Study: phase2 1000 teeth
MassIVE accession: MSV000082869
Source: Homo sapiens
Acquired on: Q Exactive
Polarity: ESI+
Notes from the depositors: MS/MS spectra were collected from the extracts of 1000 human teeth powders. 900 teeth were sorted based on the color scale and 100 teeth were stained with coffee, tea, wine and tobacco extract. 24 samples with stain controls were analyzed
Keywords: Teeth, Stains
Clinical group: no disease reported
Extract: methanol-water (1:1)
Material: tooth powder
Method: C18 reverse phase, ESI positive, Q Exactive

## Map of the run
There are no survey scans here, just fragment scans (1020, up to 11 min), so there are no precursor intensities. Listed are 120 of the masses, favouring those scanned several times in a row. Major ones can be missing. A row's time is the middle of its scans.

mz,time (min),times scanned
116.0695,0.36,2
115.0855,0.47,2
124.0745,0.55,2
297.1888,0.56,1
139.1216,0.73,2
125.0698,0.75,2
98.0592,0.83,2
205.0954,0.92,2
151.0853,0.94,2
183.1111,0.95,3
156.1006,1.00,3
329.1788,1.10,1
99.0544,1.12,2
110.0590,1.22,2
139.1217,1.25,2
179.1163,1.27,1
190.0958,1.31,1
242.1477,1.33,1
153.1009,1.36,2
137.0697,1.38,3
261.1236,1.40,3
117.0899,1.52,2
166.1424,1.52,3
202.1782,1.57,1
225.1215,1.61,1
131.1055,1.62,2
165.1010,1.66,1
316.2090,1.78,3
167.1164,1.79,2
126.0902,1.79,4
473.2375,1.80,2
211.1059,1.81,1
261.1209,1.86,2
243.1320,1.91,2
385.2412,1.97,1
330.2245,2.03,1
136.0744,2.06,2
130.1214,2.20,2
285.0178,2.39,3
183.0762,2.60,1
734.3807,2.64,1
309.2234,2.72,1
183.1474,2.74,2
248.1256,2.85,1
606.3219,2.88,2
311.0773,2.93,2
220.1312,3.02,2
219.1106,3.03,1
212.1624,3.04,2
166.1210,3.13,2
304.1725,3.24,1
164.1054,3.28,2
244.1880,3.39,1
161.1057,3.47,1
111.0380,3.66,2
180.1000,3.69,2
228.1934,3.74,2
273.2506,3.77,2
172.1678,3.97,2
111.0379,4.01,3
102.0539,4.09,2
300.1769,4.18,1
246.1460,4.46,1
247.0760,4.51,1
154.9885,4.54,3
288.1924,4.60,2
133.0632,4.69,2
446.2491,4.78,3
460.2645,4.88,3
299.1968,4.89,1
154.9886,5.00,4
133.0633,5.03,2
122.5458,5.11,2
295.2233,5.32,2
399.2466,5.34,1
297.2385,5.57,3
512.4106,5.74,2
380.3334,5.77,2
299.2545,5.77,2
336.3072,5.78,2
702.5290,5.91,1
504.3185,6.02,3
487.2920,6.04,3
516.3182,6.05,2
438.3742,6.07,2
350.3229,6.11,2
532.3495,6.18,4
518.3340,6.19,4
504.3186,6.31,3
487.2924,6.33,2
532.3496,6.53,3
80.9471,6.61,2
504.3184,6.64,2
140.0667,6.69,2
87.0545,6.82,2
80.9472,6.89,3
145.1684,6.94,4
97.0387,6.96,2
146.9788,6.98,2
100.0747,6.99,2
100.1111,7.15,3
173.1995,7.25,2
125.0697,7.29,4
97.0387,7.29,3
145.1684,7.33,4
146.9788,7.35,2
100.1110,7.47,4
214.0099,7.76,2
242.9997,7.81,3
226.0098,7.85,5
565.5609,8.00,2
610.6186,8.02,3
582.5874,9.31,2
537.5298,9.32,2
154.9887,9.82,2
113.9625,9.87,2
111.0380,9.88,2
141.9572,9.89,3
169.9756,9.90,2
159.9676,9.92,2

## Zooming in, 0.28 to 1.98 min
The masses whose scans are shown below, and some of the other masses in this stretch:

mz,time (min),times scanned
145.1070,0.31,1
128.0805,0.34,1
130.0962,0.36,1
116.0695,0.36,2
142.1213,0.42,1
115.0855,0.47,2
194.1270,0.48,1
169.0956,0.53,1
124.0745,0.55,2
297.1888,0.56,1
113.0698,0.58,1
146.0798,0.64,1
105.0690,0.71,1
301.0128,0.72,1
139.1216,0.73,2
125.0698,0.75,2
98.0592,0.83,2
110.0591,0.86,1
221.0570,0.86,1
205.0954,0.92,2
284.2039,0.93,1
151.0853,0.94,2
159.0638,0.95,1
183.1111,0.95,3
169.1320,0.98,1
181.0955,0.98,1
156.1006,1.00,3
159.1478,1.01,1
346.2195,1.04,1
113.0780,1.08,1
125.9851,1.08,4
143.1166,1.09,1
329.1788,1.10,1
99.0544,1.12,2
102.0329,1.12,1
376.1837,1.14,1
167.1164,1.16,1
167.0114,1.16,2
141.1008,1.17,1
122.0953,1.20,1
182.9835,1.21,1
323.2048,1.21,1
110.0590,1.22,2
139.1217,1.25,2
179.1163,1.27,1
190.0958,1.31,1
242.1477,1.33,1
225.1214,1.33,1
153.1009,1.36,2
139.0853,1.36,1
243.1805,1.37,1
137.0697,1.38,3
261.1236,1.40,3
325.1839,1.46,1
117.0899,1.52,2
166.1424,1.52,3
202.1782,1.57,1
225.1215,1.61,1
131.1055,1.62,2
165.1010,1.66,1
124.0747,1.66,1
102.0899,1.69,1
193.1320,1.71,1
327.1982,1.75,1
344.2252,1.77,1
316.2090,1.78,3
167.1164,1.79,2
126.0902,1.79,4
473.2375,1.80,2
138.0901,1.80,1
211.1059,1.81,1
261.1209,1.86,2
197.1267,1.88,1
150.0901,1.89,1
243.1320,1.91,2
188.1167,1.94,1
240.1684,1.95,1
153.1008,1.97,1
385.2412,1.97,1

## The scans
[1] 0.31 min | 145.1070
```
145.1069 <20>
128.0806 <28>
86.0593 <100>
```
[M+H]+ of C5H12N4O, probably 4-guanidinobutanamide, NC(=O)CCCN=C(N)N. Likely class: Carboxylic acids and derivatives.
Peaks:
  86.0593 C4H8NO+ (loss of CH5N3)
  128.0806 C5H10N3O+ (loss of NH3)
  145.1069 C5H13N4O+ (precursor)
Chance of each structure for C5H12N4O [M+H]+:
  0.86 4-guanidinobutanamide, NC(=O)CCCN=C(N)N
  0.04 4-(hydrazinylmethylideneamino)butanamide, NN=CNCCCC(N)=O
  0.10 none of these

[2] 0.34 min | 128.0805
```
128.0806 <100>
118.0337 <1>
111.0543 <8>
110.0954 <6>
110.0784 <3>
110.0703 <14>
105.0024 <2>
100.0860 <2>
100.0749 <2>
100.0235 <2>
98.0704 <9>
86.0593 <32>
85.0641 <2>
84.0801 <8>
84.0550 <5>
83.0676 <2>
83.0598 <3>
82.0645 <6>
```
Elutes with scan 1, and the two masses fit one molecule, C5H12N4O, as [M+H]+ there and [M+H-NH3]+ here. So this ion is probably C5H10N3O+.
Peaks:
  83.0598 C4H7N2+ (loss of CH3NO)
  84.0550 C3H6N3+ (loss of C2H4O)
  86.0593 C4H8NO+ (loss of CH2N2)
  98.0704 C4H8N3+ (loss of CH2O)
  100.0860 C4H10N3+ (loss of CO)
  110.0703 C5H8N3+ (loss of H2O)
  111.0543 C5H7N2O+ (loss of NH3)
  128.0806 C5H10N3O+ (precursor)

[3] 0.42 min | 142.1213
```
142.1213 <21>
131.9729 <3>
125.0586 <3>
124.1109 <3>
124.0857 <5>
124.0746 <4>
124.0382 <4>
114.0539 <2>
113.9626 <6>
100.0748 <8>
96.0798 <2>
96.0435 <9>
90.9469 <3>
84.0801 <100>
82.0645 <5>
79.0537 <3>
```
Composition C8H16NO+; not identified further.
Peaks:
  82.0645 C5H8N+ (loss of C3H8O)
  84.0801 C5H10N+ (loss of C3H6O)
  100.0748 C5H10NO+ (loss of C3H6)
  142.1213 C8H16NO+ (precursor)
Chance of each structure for C8H15NO [M+H]+:
  0.24 Hygrine, CC(=O)CC1CCCN1C
  0.10 Pelletierine, CC(=O)CC1CCCCN1
  0.66 none of these

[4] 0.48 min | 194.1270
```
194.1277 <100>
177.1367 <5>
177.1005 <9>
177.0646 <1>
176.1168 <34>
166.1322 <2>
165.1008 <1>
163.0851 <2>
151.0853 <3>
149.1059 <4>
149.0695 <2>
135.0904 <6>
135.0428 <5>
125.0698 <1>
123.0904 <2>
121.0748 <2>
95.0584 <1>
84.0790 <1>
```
Composition C10H16N3O+; not identified further.
Peaks:
  121.0748 C7H9N2+ (loss of C3H7NO)
  123.0904 C7H11N2+ (loss of C3H5NO)
  135.0904 C8H11N2+ (loss of C2H5NO)
  149.0695 C8H9N2O+ (loss of C2H7N)
  149.1059 C9H13N2+ (loss of CH3NO)
  151.0853 C8H11N2O+ (loss of C2H5N)
  163.0851 C9H11N2O+ (loss of CH5N)
  166.1322 C9H16N3+ (loss of CO)
  176.1168 C10H14N3+ (loss of H2O)
  177.1005 C10H13N2O+ (loss of NH3)
  194.1277 C10H16N3O+ (precursor)

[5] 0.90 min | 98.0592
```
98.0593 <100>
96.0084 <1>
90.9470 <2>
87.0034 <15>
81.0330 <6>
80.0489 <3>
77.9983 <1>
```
Ion C5H8NO+, likely [M+H]+ of C5H7NO; structure open.

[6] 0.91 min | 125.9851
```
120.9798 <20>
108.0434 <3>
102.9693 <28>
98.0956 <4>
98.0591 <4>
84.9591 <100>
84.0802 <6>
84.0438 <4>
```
Likely calcium adduct ion: CaC3H4NO2+.

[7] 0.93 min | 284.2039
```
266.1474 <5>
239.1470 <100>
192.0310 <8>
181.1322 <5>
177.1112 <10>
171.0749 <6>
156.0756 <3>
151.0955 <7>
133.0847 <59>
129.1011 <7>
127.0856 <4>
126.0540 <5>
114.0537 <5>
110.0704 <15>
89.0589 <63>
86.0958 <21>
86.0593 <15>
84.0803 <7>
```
Tentative composition C12H30NO6+. Likely class: Organooxygen compounds.
Peaks:
  89.0589 C4H9O2+
  133.0847 C6H13O3+
  151.0955 C6H15O4+
  239.1470 C10H23O6+ (loss of C2H7N)

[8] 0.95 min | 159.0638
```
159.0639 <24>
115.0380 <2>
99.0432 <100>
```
Tentative composition C7H11O4+.
Peaks:
  99.0432 C5H7O2+ (loss of C2H4O2)
  159.0639 C7H11O4+ (precursor)

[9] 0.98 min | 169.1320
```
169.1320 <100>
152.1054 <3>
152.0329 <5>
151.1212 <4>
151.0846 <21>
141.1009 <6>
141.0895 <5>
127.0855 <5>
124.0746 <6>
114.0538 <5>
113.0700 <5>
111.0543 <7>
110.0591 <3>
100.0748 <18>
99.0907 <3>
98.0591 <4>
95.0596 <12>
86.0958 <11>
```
Ion C9H17N2O+, likely [M+H]+ of C9H16N2O; structure open.
Peaks:
  86.0958 C5H12N+ (loss of C4H5NO)
  95.0596 C5H7N2+ (loss of C4H10O)
  98.0591 C5H8NO+ (loss of C4H9N)
  99.0907 C5H11N2+ (loss of C4H6O)
  100.0748 C5H10NO+ (loss of C4H7N)
  110.0591 C6H8NO+ (loss of C3H9N)
  111.0543 C5H7N2O+ (loss of C4H10)
  113.0700 C5H9N2O+ (loss of C4H8)
  124.0746 C7H10NO+ (loss of C2H7N)
  127.0855 C6H11N2O+ (loss of C3H6)
  141.1009 C7H13N2O+ (loss of C2H4)
  151.1212 C9H15N2+ (loss of H2O)
  152.1054 C9H14NO+ (loss of NH3)
  169.1320 C9H17N2O+ (precursor)

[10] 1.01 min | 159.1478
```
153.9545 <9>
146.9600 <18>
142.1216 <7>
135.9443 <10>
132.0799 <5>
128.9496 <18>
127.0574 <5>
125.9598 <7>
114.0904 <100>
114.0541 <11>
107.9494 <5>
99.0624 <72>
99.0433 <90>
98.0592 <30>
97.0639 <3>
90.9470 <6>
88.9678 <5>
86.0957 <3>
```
Tentative composition C8H19N2O+.

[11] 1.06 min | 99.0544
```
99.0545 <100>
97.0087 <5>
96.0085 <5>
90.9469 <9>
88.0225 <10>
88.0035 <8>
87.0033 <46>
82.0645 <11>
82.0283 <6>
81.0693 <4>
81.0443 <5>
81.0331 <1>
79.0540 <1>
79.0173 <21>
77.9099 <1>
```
Composition C4H7N2O+; not identified further. A better scan would help confirm this.

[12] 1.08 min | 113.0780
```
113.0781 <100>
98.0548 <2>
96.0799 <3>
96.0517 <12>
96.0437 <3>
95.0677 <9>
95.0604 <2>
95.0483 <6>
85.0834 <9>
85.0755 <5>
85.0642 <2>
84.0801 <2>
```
Composition C6H10NO+; not identified further. The selected precursor is its M+1 isotope peak.

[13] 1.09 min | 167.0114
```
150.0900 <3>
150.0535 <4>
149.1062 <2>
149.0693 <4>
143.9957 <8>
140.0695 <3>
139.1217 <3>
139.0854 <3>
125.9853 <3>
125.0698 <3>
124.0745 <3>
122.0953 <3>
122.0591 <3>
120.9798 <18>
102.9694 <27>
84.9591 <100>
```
Reads as inorganic or metal-containing ion.

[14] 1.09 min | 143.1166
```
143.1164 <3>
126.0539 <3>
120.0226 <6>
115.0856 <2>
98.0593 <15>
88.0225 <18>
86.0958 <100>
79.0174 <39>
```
Composition C7H15N2O+; not identified further.
Peaks:
  86.0958 C5H12N+ (loss of C2H3NO)
  98.0593 C5H8NO+ (loss of C2H7N)
  143.1164 C7H15N2O+ (precursor)

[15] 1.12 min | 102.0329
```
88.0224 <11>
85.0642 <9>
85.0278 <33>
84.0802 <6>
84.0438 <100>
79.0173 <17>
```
Formula: undetermined. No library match.

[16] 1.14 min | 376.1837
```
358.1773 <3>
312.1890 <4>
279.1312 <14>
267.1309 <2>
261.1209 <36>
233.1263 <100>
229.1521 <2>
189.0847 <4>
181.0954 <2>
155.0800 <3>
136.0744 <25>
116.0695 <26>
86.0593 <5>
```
Tentative formulas, best first: C19H26N3O5+ 0.63. If right, neutral C19H25N3O5, [M+H]+. Under C19H26N3O5+: fragment formulas: 279.1312 C14H19N2O4+, 261.1209 C14H17N2O3+, 233.1263 C13H17N2O2+, 136.0744 C8H10NO+, 116.0695 C5H10NO2+, 86.0593 C4H8NO+. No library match.

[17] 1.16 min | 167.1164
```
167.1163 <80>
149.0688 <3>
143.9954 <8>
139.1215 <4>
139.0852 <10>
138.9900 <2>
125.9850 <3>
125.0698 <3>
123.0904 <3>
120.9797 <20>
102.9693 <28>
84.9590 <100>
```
Composition C9H15N2O+; not identified further. Another ion of the same compound would help confirm this. Some main peaks are unassigned, so the spectrum may be mixed.

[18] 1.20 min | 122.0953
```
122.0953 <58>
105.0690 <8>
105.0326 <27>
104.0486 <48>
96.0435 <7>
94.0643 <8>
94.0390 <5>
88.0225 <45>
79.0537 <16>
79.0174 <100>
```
Composition C8H12N+; not identified further.

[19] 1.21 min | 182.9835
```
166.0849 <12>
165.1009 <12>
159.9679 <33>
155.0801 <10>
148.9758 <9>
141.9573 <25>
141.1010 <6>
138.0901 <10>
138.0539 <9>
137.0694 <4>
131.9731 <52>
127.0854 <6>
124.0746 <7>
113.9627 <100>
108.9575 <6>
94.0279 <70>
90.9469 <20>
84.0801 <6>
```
Likely iron adduct ion: FeC5H7N2O2+.

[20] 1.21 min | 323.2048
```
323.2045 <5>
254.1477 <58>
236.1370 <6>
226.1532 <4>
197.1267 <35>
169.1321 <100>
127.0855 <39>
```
Tentative composition C16H27N4O3+.
Peaks:
  127.0855 C6H11N2O+
  169.1321 C9H17N2O+
  197.1267 C10H17N2O2+
  226.1532 C11H20N3O2+ (loss of C5H7NO)
  236.1370 C12H18N3O2+ (loss of C4H9NO)
  254.1477 C12H20N3O3+ (loss of C4H7N)
  323.2045 C16H27N4O3+ (precursor)

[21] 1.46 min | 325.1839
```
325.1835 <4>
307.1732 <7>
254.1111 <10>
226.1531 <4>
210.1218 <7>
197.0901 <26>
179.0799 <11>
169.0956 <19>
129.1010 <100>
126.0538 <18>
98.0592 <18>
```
Ion C15H25N4O4+, likely [M+H]+ of C15H24N4O4; structure open. Likely class: Carboxylic acids and derivatives.
Peaks:
  98.0592 C5H8NO+
  126.0538 C6H8NO2+
  129.1010 C6H13N2O+
  169.0956 C8H13N2O2+
  179.0799 C9H11N2O2+
  197.0901 C9H13N2O3+
  210.1218 C10H16N3O2+
  254.1111 C11H16N3O4+ (loss of C4H9N)
  307.1732 C15H23N4O3+ (loss of H2O)
  325.1835 C15H25N4O4+ (precursor)
Chance of each structure for C15H24N4O4 [M+H]+:
  0.16 CC(NC(=O)C1CCCN1C=O)C(=O)NCC(=O)N1CCCC1 (in silico)
  0.84 none of these

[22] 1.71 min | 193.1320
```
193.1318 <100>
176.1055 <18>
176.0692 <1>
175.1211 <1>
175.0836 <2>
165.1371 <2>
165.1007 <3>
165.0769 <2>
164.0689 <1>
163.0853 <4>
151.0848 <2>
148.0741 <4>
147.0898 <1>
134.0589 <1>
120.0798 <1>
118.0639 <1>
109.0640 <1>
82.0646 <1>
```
Composition C11H17N2O+; not identified further.
Peaks:
  82.0646 C5H8N+
  109.0640 C7H9O+ (loss of C4H8N2)
  118.0639 C8H8N+ (loss of C3H9NO)
  120.0798 C8H10N+ (loss of C3H7NO)
  134.0589 C8H8NO+ (loss of C3H9N)
  147.0898 C9H11N2+ (loss of C2H6O)
  148.0741 C9H10NO+ (loss of C2H7N)
  151.0848 C8H11N2O+ (loss of C3H6)
  163.0853 C9H11N2O+ (loss of C2H6)
  165.1007 C9H13N2O+ (loss of C2H4)
  165.1371 C10H17N2+ (loss of CO)
  175.1211 C11H15N2+ (loss of H2O)
  176.1055 C11H14NO+ (loss of NH3)
  193.1318 C11H17N2O+ (precursor)

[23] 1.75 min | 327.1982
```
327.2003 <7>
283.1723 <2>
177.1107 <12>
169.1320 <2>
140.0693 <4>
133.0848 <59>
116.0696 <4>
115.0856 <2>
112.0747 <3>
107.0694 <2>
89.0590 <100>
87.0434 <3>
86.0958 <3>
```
[M+H]+ of C14H30O8: heptaethylene glycol, OCCOCCOCCOCCOCCOCCOCCO. Likely class: Organooxygen compounds.
Peaks:
  89.0590 C4H9O2+
  133.0848 C6H13O3+
  177.1107 C8H17O4+
  327.2003 C14H31O8+ (precursor)
Chance of each structure for C14H30O8 [M+H]+:
  0.93 heptaethylene glycol, OCCOCCOCCOCCOCCOCCOCCO
  0.07 none of these

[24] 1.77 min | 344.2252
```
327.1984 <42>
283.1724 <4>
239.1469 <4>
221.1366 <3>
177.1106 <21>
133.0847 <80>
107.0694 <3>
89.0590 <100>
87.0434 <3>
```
Appears at about the same time as scan 23, and the two masses fit one molecule, C14H30O8, as [M+H]+ there and [M+NH4]+ here. [M+NH4]+ of C14H30O8: heptaethylene glycol, OCCOCCOCCOCCOCCOCCOCCO. Likely class: Organooxygen compounds.
Peaks:
  89.0590 C4H9O2+
  133.0847 C6H13O3+
  177.1106 C8H17O4+
  239.1469 C10H23O6+
  283.1724 C12H27O7+ (loss of C2H7NO)
  327.1984 C14H31O8+ (loss of NH3)
Chance of each structure for C14H30O8 [M+NH4]+:
  0.96 heptaethylene glycol, OCCOCCOCCOCCOCCOCCOCCO
  0.04 none of these

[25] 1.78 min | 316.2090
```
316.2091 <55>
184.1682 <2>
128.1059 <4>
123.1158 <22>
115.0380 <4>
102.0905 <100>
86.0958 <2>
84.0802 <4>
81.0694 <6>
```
Ion C16H30NO5+, likely [M+H]+ of C16H29NO5; structure open.
Peaks:
  81.0694 C6H9+
  84.0802 C5H10N+
  102.0905 C5H12NO+
  123.1158 C9H15+
  128.1059 C7H14NO+
  316.2091 C16H30NO5+ (precursor)
Chance of each structure for C16H29NO5 [M+H]+:
  0.11 COC(=O)CCC(=O)OCCN1C(C)(C)CC(O)CC1(C)C
  0.03 CC1(C)CC(OC(=O)CCCC(=O)O)CC(C)(C)N1CCO (in silico)
  0.03 COC(=O)CCC(=O)OC1CC(C)(C)N(CCO)C(C)(C)C1 (in silico)
  0.83 none of these

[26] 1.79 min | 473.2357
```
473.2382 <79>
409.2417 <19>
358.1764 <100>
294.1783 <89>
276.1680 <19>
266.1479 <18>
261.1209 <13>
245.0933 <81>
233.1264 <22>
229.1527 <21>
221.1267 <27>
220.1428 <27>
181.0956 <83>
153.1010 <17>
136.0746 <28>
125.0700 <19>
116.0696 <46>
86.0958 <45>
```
Ion C21H37N4O6S+, likely [M+H]+ of C21H36N4O6S; structure open. Likely class: Polypeptides.
Peaks:
  86.0958 C5H12N+
  116.0696 C5H10NO2+
  125.0700 C6H9N2O+
  136.0746 C8H10NO+
  153.1010 C8H13N2O+
  181.0956 C9H13N2O2+
  220.1428 C12H18N3O+
  221.1267 C12H17N2O2+
  229.1527 C11H21N2O3+
  233.1264 C13H17N2O2+
  261.1209 C14H17N2O3+
  266.1479 C13H20N3O3+
  276.1680 C15H22N3O2+
  294.1783 C15H24N3O3+
  358.1764 C16H28N3O4S+
  409.2417 C20H33N4O5+ (loss of CH4OS)
  473.2382 C21H37N4O6S+ (precursor)
Chance of each structure for C21H36N4O6S [M+H]+:
  0.15 CC(C)CC(NC(=O)C1CCCN1C(=O)C(N)CCS(C)=O)C(=O)N1CCCC1C(=O)O (in silico)
  0.05 CCC(C)C(NC(=O)C1CCCN1C(=O)C(N)CCS(C)=O)C(=O)N1CCCC1C(=O)O (in silico)
  0.80 none of these

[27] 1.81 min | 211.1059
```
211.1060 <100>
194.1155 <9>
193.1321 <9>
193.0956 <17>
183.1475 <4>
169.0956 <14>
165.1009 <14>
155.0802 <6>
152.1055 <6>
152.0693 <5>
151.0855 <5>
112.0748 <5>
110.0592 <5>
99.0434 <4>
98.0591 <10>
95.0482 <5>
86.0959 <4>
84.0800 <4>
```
Composition C10H15N2O3+; not identified further.
Peaks:
  84.0800 C5H10N+
  86.0959 C5H12N+
  95.0482 C6H7O+
  98.0591 C5H8NO+
  99.0434 C5H7O2+
  110.0592 C6H8NO+
  112.0748 C6H10NO+ (loss of C4H5NO2)
  151.0855 C8H11N2O+ (loss of C2H4O2)
  152.0693 C8H10NO2+ (loss of C2H5NO)
  152.1055 C9H14NO+ (loss of CHNO2)
  155.0802 C7H11N2O2+ (loss of C3H4O)
  165.1009 C9H13N2O+ (loss of CH2O2)
  169.0956 C8H13N2O2+ (loss of C2H2O)
  193.0956 C10H13N2O2+ (loss of H2O)
  211.1060 C10H15N2O3+ (precursor)

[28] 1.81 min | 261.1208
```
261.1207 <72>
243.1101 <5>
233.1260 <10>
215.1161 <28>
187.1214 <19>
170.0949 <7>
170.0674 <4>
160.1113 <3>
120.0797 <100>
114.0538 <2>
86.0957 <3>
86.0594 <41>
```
C14H16N2O3, [M+H]+: cyclo(-L-Phe-D-6-Hyp) or an isomer (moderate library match). O=C1C(Cc2ccccc2)NC(=O)C2(O)CCCN12.
Peaks:
  86.0594 C4H8NO+
  114.0538 C5H8NO2+
  120.0797 C8H10N+
  160.1113 C11H14N+
  170.0949 C12H12N+ (loss of C2H5NO3)
  187.1214 C12H15N2+ (loss of C2H2O3)
  215.1161 C13H15N2O+ (loss of CH2O2)
  261.1207 C14H17N2O3+ (precursor)

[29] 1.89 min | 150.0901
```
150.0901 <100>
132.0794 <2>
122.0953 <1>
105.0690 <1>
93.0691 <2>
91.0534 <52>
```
Composition C9H12NO+; not identified further. Likely class: Benzene and substituted derivatives.
Peaks:
  91.0534 C7H7+ (loss of C2H5NO)
  150.0901 C9H12NO+ (precursor)

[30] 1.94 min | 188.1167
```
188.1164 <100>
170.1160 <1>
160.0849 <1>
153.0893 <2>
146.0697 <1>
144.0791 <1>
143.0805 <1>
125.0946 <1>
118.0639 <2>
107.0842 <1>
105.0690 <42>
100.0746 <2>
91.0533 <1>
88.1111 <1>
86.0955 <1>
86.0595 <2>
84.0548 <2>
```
Composition C11H14N3+; not identified further.
Peaks:
  105.0690 C8H9+ (loss of C3H5N3)
  118.0639 C8H8N+ (loss of C3H6N2)
  188.1164 C11H14N3+ (precursor)

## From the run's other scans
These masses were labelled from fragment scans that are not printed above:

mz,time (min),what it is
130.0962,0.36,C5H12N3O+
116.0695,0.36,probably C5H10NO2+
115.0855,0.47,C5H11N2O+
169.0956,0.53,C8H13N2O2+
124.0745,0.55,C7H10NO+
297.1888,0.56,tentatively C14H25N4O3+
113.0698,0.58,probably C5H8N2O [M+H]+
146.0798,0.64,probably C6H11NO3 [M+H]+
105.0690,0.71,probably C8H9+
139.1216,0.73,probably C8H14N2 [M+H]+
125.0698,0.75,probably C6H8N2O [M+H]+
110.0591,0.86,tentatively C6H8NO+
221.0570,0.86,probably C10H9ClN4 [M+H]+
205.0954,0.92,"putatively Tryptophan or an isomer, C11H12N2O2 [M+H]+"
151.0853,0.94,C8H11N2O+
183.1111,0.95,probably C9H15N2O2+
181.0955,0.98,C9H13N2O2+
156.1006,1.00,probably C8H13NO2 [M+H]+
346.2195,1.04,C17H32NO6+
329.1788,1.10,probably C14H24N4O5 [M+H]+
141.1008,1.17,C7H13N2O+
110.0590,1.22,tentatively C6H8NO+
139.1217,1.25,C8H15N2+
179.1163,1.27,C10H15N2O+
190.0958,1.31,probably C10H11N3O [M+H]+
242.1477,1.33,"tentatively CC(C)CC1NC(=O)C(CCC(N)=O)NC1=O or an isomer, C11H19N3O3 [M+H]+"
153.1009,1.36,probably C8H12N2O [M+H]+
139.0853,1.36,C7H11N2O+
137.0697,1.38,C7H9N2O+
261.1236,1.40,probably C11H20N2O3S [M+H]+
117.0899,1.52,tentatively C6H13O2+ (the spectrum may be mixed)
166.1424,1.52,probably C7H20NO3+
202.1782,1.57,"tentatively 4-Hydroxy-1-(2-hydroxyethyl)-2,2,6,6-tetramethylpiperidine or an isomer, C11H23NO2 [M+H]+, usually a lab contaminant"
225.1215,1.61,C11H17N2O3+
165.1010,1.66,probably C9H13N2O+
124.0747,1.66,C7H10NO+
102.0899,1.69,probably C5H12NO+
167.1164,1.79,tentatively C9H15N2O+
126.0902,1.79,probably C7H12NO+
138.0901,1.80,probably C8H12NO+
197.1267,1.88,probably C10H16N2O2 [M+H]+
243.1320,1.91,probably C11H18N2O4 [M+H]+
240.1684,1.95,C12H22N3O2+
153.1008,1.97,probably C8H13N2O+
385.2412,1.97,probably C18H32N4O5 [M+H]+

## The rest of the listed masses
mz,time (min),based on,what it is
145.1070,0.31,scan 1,"likely 4-guanidinobutanamide, C5H12N4O [M+H]+"
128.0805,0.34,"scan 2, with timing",probably [M+H-NH3]+ of the molecule that gives 145.1070 (likely 4-guanidinobutanamide)
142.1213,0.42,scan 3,C8H16NO+
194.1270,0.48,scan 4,C10H16N3O+
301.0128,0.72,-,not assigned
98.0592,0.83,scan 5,probably C5H7NO [M+H]+
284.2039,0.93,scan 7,tentatively C12H30NO6+
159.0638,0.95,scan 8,tentatively C7H11O4+
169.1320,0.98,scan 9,probably C9H16N2O [M+H]+
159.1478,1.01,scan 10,tentatively C8H19N2O+
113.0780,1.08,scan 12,perhaps an isotope peak of C6H10NO+
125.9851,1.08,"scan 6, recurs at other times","probably a calcium adduct ion (perhaps background, or a peak's tail)"
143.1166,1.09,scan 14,C7H15N2O+
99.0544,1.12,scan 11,probably C4H7N2O+
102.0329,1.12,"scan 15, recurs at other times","not assigned (perhaps background, or a peak's tail)"
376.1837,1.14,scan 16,not assigned
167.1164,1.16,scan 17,probably C9H15N2O+ (the spectrum may be mixed)
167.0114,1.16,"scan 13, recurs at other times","probably an inorganic or metal-containing ion (perhaps background, or a peak's tail)"
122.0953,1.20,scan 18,probably C8H12N+
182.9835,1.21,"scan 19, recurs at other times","probably an iron adduct ion (perhaps background, or a peak's tail)"
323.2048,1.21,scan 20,tentatively C16H27N4O3+
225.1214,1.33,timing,probably [M+H-NH3]+ of the molecule that gives 242.1477 (tentatively CC(C)CC1NC(=O)C(CCC(N)=O)NC1=O or an isomer)
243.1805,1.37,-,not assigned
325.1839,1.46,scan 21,probably C15H24N4O4 [M+H]+
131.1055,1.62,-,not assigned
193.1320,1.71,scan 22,C11H17N2O+
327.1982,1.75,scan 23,"heptaethylene glycol, C14H30O8 [M+H]+, usually a lab contaminant"
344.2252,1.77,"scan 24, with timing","probably [M+NH4]+ of the molecule that gives 327.1982 (heptaethylene glycol), usually a lab contaminant"
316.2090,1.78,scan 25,probably C16H29NO5 [M+H]+
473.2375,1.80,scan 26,probably C21H36N4O6S [M+H]+
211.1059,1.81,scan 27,C10H15N2O3+
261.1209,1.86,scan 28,"tentatively cyclo(-L-Phe-D-6-Hyp) or an isomer, C14H16N2O3 [M+H]+"
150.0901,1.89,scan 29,C9H12NO+
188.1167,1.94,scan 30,C11H14N3+

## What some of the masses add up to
- At 0.31 min, 2 masses probably come from one molecule, likely 4-guanidinobutanamide (C5H12N4O): 145.1070 [M+H]+ and 128.0805 [M+H-NH3]+.
- At 1.33 min, 2 masses probably come from one molecule, tentatively CC(C)CC1NC(=O)C(CCC(N)=O)NC1=O or an isomer (C11H19N3O3): 242.1477 [M+H]+ and 225.1214 [M+H-NH3]+.
- At 1.75 min, 2 masses probably come from one molecule, heptaethylene glycol (C14H30O8), usually a lab contaminant: 327.1982 [M+H]+ and 344.2252 [M+NH4]+.